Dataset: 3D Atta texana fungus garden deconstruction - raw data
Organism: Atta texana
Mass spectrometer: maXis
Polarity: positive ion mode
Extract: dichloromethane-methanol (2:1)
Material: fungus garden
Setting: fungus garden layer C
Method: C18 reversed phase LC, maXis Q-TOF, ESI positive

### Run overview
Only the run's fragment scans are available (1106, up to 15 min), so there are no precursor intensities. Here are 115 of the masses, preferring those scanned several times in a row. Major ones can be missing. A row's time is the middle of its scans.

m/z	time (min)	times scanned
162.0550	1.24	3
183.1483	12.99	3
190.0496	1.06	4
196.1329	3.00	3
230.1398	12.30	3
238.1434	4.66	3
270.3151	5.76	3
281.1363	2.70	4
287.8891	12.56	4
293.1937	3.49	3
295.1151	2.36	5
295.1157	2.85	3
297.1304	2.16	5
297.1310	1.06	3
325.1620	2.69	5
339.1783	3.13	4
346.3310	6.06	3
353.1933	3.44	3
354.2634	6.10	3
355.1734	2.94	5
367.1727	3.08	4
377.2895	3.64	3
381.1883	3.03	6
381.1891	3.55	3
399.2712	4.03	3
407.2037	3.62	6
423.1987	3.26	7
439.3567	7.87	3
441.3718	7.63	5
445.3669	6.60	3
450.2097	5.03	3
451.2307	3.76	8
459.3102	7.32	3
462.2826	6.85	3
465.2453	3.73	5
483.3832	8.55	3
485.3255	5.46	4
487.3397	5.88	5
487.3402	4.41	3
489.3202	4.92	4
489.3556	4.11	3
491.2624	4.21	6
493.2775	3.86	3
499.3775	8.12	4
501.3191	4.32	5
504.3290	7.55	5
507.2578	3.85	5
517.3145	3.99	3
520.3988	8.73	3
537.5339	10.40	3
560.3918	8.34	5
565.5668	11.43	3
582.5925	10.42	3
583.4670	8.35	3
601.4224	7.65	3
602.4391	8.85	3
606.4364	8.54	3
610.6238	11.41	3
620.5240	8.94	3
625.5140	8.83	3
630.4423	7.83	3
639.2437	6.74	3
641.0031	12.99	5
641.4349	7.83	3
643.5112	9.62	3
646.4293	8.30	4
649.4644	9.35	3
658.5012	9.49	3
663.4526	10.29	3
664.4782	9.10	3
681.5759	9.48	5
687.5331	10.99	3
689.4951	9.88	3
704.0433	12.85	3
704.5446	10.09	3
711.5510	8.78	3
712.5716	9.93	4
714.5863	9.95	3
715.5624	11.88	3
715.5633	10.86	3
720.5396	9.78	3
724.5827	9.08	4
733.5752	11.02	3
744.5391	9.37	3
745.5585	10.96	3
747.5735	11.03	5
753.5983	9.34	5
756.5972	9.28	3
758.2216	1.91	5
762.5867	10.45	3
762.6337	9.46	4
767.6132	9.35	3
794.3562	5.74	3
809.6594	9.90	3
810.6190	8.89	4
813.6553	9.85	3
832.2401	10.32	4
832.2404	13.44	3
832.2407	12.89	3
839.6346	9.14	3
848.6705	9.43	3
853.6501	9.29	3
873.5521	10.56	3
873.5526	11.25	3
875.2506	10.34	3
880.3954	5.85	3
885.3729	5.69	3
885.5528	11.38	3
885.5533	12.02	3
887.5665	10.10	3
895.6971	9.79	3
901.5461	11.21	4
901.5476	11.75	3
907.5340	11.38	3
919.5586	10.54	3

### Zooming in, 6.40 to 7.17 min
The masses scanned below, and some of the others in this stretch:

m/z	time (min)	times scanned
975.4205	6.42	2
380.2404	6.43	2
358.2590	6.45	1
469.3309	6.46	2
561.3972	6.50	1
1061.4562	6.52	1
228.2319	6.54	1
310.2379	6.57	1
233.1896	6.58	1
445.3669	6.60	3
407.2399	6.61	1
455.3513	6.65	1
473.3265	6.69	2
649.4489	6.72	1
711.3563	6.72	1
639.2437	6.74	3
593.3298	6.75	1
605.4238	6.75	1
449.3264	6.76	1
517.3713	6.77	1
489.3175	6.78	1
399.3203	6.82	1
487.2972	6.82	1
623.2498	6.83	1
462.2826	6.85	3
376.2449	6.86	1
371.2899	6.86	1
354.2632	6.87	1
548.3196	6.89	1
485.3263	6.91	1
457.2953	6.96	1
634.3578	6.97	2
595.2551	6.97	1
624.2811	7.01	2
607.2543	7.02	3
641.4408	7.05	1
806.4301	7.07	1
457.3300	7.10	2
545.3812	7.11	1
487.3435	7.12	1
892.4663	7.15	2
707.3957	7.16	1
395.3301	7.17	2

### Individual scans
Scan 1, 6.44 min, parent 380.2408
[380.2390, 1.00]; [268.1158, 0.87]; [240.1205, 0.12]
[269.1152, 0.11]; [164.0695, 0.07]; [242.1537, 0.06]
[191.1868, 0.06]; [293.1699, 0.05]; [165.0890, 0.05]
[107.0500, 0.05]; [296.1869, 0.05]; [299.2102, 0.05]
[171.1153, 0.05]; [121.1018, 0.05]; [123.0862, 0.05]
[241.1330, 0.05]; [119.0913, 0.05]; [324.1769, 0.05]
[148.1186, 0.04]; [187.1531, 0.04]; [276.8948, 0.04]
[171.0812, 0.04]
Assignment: Ion formula probably C19H35NNaO5+. A better scan would help confirm this. Estimated probability 0.78.
Peaks: m/z 107.0500 C7H7O+; m/z 121.1018 C9H13+; m/z 164.0695 C9H10NO2+; m/z 165.0890 C8H14NaO2+; m/z 171.0812 C12H11O+; m/z 240.1205 C10H19NNaO4+; m/z 242.1537 C16H20NO+; m/z 268.1158 C11H19NNaO5+; m/z 296.1869 C16H26NO4+; m/z 324.1769 C15H27NNaO5+ (loss of C4H8); m/z 380.2390 C19H35NNaO5+ (precursor)

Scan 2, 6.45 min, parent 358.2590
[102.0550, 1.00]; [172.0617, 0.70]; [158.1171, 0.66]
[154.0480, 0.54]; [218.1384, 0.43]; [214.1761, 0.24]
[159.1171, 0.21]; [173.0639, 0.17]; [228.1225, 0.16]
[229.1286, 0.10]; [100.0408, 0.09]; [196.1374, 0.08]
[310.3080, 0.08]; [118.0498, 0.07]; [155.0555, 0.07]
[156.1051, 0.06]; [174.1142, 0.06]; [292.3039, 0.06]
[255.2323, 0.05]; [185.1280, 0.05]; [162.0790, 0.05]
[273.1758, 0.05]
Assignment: Ion formula probably C19H36NO5+. A better scan would help confirm this. Estimated probability 0.90.
Peaks: m/z 102.0550 C4H8NO2+; m/z 118.0498 C4H8NO3+; m/z 158.1171 C8H16NO2+; m/z 159.1171 C12H15+; m/z 218.1384 C10H20NO4+; m/z 228.1225 C11H18NO4+; m/z 255.2323 C16H31O2+

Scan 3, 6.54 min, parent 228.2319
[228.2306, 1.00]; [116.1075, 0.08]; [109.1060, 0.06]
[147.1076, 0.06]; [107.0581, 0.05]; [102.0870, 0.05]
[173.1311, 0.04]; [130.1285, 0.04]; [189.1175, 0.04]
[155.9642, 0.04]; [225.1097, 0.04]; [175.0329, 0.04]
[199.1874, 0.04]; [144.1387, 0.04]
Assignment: Likely formula C14H29NO ([M+H]+, ion C14H30NO+).

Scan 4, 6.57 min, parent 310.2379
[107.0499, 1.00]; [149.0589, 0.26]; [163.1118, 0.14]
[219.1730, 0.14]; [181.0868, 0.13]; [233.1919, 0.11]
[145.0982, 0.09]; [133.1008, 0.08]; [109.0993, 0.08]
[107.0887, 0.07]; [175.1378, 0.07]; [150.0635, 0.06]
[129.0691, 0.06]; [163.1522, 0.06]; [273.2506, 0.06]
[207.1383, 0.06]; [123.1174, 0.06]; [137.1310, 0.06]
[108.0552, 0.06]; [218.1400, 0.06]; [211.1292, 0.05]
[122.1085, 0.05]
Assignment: Ion formula probably C18H32NO3+. Estimated probability 0.83.
Peaks: m/z 107.0499 C7H7O+; m/z 123.1174 C9H15+; m/z 129.0691 C10H9+; m/z 133.1008 C10H13+; m/z 149.0589 C9H9O2+; m/z 163.1118 C11H15O+; m/z 207.1383 C13H19O2+; m/z 219.1730 C15H23O+ (loss of C3H9NO2)

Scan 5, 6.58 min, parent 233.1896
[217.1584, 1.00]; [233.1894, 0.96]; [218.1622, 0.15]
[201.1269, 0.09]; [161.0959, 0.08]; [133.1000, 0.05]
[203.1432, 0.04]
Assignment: Likely formula C16H24O ([M+H]+, ion C16H25O+). Estimated probability 0.80.
Peaks: m/z 161.0959 C11H13O+ (loss of C5H12); m/z 203.1432 C14H19O+ (loss of C2H6); m/z 217.1584 C15H21O+ (loss of CH4); m/z 233.1894 C16H25O+ (precursor)
Candidates for C16H24O [M+H]+, with the chance of each: 10% 1-(3,5-ditert-butylphenyl)ethanone, CC(=O)c1cc(C(C)(C)C)cc(C(C)(C)C)c1; 90% not listed

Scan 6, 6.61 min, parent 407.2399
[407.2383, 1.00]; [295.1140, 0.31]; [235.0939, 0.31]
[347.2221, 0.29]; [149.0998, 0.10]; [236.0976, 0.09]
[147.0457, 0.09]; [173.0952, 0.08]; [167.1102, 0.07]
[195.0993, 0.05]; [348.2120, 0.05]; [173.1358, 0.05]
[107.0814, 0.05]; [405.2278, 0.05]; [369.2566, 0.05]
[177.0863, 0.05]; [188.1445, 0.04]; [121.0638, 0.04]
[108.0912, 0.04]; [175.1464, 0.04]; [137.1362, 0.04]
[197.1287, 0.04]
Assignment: Ion formula probably C21H36NaO6+. Estimated probability 0.84.
Peaks: m/z 121.0638 C8H9O+; m/z 173.0952 C12H13O+; m/z 195.0993 C9H16NaO3+; m/z 235.0939 C11H16NaO4+; m/z 295.1140 C13H20NaO6+; m/z 347.2221 C21H31O4+; m/z 407.2383 C21H36NaO6+ (precursor)

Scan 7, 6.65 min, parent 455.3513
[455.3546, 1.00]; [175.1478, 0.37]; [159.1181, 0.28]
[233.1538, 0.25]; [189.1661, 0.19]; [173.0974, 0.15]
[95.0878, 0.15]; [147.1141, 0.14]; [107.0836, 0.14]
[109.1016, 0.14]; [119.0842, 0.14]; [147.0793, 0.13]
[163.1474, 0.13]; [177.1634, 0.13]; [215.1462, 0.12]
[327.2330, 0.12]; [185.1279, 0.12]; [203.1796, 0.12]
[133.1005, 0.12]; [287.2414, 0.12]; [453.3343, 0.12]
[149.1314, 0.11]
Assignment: Small ions: 163.1474 C12H19+, 133.1005 C10H13+, 109.1016 C8H13+.

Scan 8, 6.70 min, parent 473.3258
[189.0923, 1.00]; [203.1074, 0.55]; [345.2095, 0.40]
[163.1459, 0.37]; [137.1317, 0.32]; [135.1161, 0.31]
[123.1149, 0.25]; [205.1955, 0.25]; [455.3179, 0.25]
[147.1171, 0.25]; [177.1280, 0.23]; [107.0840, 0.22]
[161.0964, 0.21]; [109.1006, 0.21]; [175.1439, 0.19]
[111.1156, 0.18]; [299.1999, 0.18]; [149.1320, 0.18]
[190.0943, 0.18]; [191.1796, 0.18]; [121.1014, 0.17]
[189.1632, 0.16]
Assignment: Ion formula probably C29H45O5+.

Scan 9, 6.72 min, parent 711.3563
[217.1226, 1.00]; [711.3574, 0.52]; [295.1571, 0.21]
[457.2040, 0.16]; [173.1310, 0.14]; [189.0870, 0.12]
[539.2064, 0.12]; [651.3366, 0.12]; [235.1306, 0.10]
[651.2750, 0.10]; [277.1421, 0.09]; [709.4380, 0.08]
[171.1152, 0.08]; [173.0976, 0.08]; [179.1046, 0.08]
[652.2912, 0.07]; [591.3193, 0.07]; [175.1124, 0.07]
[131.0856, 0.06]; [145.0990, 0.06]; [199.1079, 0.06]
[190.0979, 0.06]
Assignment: Losses from the precursor: C2H4O2 to 651.3366. Small ions: 131.0856 C10H11+.

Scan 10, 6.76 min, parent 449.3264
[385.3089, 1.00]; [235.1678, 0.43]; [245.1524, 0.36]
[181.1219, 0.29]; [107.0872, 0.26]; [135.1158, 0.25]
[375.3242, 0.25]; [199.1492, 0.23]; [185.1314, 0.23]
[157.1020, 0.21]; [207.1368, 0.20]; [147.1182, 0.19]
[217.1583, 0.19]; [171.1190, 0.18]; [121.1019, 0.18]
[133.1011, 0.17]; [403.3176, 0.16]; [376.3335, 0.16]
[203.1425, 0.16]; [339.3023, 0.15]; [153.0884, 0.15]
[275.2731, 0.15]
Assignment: Ion formula probably C27H45O5+. Estimated probability 0.82.
Peaks: m/z 121.1019 C9H13+; m/z 133.1011 C10H13+; m/z 135.1158 C10H15+; m/z 157.1020 C12H13+; m/z 181.1219 C11H17O2+; m/z 185.1314 C14H17+; m/z 203.1425 C14H19O+; m/z 207.1368 C13H19O2+; m/z 217.1583 C15H21O+; m/z 235.1678 C15H23O2+; m/z 245.1524 C16H21O2+; m/z 275.2731 C20H35+; m/z 375.3242 C25H43O2+ (loss of C2H2O3); m/z 376.3335 C25H44O2+•; m/z 385.3089 C26H41O2+ (loss of CH2O2 + H2O)

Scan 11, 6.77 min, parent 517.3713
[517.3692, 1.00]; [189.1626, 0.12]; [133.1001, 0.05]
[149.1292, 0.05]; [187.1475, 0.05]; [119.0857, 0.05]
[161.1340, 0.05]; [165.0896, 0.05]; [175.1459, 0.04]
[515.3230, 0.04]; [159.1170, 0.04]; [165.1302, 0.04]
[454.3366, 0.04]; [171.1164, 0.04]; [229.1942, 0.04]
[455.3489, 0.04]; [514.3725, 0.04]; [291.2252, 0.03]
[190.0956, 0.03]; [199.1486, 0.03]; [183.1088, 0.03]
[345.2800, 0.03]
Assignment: Small ions: 171.1164 C13H15+, 159.1170 C12H15+, 119.0857 C9H11+.

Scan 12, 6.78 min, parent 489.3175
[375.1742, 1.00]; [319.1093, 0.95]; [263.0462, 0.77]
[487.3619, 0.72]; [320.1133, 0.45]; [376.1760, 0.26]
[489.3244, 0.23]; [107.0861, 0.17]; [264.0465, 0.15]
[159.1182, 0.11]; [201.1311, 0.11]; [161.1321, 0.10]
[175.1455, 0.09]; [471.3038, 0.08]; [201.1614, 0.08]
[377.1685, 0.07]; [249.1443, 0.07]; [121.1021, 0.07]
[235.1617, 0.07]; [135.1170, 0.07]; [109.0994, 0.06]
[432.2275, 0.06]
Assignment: Small ions: 161.1321 C12H17+, 135.1170 C10H15+, 107.0861 C8H11+.

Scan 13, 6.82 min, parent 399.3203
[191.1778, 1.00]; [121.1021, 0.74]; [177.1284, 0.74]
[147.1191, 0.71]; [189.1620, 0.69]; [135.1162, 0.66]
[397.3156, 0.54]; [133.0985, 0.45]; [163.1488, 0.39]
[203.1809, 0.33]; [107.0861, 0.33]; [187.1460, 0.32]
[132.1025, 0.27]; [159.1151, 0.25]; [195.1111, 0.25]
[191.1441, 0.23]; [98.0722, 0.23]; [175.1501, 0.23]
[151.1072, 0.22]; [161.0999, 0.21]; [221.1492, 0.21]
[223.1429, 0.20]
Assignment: Small ions: 163.1488 C12H19+, 151.1072 C5H15N2O3+, 135.1162 C10H15+, 132.1025 C6H14NO2+, 107.0861 C8H11+.

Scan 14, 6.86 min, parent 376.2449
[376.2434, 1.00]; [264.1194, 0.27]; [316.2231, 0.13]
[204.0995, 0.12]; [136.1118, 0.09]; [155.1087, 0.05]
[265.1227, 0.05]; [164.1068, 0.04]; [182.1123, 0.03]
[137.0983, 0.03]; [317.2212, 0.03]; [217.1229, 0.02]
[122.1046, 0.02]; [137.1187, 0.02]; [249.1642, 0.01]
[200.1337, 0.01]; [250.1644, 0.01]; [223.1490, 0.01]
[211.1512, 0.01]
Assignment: Ion formula probably C20H35NNaO4+. Estimated probability 0.80.
Peaks: m/z 136.1118 C9H14N+; m/z 164.1068 C10H14NO+; m/z 204.0995 C10H15NNaO2+; m/z 223.1490 C17H19+; m/z 249.1642 C19H21+; m/z 264.1194 C12H19NNaO4+; m/z 316.2231 C18H31NNaO2+ (loss of C2H4O2); m/z 376.2434 C20H35NNaO4+ (precursor)

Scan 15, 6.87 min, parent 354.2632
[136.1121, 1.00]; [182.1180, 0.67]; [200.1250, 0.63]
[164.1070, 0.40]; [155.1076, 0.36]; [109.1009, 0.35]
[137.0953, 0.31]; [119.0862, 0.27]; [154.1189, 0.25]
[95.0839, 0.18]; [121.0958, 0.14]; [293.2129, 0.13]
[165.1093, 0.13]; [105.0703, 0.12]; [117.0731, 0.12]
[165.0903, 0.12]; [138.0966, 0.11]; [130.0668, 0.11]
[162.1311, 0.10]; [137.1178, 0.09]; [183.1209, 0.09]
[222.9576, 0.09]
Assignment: Composition C20H36NO4+; not identified further. A better scan would help confirm this. Estimated probability 0.94.
Peaks: m/z 105.0703 C8H9+; m/z 109.1009 C8H13+; m/z 119.0862 C9H11+; m/z 136.1121 C9H14N+; m/z 137.0953 C9H13O+; m/z 164.1070 C10H14NO+; m/z 165.0903 C10H13O2+; m/z 182.1180 C10H16NO2+

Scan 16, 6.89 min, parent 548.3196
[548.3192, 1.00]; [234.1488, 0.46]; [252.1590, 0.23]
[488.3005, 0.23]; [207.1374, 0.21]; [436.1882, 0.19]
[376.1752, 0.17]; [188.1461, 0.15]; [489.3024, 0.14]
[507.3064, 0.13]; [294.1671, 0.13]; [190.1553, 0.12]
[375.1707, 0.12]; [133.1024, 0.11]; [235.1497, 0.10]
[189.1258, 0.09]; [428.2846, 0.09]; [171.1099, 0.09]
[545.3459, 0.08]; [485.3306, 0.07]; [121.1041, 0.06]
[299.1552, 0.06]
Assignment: Composition C28H47NNaO8+; not identified further. A better scan would help confirm this.

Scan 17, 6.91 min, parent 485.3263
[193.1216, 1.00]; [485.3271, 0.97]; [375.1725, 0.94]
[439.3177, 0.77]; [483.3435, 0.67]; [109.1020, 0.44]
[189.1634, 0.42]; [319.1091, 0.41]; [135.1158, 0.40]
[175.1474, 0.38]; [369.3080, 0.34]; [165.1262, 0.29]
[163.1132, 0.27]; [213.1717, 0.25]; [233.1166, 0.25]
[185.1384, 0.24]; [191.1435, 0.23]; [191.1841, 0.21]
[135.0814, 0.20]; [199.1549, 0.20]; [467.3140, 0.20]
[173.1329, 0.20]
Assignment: Composition C30H45O5+; not identified further.

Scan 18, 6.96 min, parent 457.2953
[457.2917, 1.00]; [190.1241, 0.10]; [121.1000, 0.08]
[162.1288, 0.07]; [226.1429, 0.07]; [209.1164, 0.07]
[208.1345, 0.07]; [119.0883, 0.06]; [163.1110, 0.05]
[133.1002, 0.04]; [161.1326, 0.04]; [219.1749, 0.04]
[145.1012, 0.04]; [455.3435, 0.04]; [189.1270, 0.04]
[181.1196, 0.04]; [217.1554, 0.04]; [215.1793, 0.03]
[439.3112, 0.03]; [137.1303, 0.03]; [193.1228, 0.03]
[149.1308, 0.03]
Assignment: Ion formula probably C28H41O5+.

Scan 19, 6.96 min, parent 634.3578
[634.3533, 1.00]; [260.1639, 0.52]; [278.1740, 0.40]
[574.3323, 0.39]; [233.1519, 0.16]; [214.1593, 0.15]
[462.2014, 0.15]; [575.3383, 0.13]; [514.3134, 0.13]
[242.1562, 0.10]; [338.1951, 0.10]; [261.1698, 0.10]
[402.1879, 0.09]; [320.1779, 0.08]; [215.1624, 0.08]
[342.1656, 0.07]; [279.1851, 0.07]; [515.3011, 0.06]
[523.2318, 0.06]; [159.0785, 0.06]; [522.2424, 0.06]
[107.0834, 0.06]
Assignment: Ion formula probably C32H53NNaO10+. Estimated probability 0.56.
Peaks: m/z 159.0785 C9H12NaO+; m/z 214.1593 C15H20N+; m/z 233.1519 C13H22NaO2+; m/z 260.1639 C16H22NO2+; m/z 278.1740 C16H24NO3+; m/z 320.1779 C22H24O2+•; m/z 342.1656 C18H25NNaO4+; m/z 402.1879 C20H29NNaO6+; m/z 515.3011 C30H43O7+; m/z 522.2424 C25H39NaO10+•; m/z 574.3323 C30H49NNaO8+ (loss of C2H4O2); m/z 634.3533 C32H53NNaO10+ (precursor)

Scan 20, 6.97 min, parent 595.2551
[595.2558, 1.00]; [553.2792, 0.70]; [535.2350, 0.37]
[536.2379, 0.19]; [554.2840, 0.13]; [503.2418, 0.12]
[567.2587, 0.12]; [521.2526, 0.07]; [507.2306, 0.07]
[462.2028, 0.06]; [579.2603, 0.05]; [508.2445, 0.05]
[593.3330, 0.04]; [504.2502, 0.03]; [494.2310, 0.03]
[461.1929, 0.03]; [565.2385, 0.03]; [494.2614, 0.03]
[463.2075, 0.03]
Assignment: Likely formula C34H34N4O6 ([M+H]+, ion C34H35N4O6+).

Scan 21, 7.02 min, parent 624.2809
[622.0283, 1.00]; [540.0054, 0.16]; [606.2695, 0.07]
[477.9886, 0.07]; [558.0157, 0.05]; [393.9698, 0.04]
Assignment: Ion formula probably C35H38N5O6+. This ion alone may not settle the call. Much of the strong signal is not assigned to this ion.

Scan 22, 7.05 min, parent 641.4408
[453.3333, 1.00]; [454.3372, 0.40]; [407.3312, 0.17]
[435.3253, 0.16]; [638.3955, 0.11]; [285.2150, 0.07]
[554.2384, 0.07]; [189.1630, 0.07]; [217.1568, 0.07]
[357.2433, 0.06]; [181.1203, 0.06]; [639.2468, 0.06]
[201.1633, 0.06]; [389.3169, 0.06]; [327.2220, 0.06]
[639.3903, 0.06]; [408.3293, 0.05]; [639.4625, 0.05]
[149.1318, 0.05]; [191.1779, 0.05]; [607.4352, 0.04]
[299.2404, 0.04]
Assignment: Composition C39H61O7+; not identified further. A better scan would help confirm this.

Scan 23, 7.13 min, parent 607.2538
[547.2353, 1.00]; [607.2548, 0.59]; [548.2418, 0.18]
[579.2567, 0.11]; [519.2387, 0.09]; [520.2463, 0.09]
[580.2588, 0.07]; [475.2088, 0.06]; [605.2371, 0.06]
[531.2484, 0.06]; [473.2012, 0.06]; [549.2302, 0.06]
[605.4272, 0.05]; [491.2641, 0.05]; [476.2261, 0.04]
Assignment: Ion formula probably C35H35N4O6+. Estimated probability 0.83.
Peaks: m/z 519.2387 C32H31N4O3+ (loss of C3H4O3); m/z 547.2353 C33H31N4O4+ (loss of C2H4O2); m/z 579.2567 C34H35N4O5+ (loss of CO); m/z 607.2548 C35H35N4O6+ (precursor)

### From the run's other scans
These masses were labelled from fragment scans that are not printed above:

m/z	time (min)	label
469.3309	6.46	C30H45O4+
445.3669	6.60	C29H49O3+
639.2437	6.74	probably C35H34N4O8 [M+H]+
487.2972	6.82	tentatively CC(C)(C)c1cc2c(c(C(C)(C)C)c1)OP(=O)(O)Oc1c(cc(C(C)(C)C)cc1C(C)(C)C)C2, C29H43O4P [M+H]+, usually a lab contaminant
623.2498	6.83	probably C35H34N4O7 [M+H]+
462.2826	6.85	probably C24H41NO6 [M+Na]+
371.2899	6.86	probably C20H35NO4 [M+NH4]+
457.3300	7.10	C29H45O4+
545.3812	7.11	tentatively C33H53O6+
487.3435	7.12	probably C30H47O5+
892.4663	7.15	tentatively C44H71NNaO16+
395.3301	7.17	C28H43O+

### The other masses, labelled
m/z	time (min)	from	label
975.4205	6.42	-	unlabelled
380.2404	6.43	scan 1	tentatively C19H35NNaO5+
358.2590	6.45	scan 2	tentatively C19H36NO5+
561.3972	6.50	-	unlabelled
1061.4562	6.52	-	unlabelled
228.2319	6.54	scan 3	probably C14H29NO [M+H]+
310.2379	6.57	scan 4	tentatively C18H32NO3+
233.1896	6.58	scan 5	probably C16H24O [M+H]+
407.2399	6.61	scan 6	tentatively C21H36NaO6+
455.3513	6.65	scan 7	unlabelled
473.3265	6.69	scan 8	tentatively C29H45O5+
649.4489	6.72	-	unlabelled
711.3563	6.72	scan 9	unlabelled
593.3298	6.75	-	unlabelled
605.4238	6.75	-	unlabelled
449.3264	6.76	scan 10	tentatively C27H45O5+
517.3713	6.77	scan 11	unlabelled
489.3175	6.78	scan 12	unlabelled
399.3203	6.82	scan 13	unlabelled
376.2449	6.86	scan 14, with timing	probably [M+Na]+ of the molecule that gives 371.2899 (C20H35NO4)
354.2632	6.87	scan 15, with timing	probably [M+H]+ of the molecule that gives 371.2899 (C20H35NO4)
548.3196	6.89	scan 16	probably C28H47NNaO8+
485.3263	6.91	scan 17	probably C30H45O5+
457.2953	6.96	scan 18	tentatively C28H41O5+
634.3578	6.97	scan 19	tentatively C32H53NNaO10+
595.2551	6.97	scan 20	probably C34H34N4O6 [M+H]+
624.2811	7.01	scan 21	tentatively C35H38N5O6+ (the spectrum may be mixed)
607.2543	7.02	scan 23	tentatively C35H35N4O6+
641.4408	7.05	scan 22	probably C39H61O7+
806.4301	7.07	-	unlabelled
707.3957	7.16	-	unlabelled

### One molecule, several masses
- At 6.86 min, 3 masses probably come from one molecule, C20H35NO4: 371.2899 [M+NH4]+, 354.2632 [M+H]+ and 376.2449 [M+Na]+.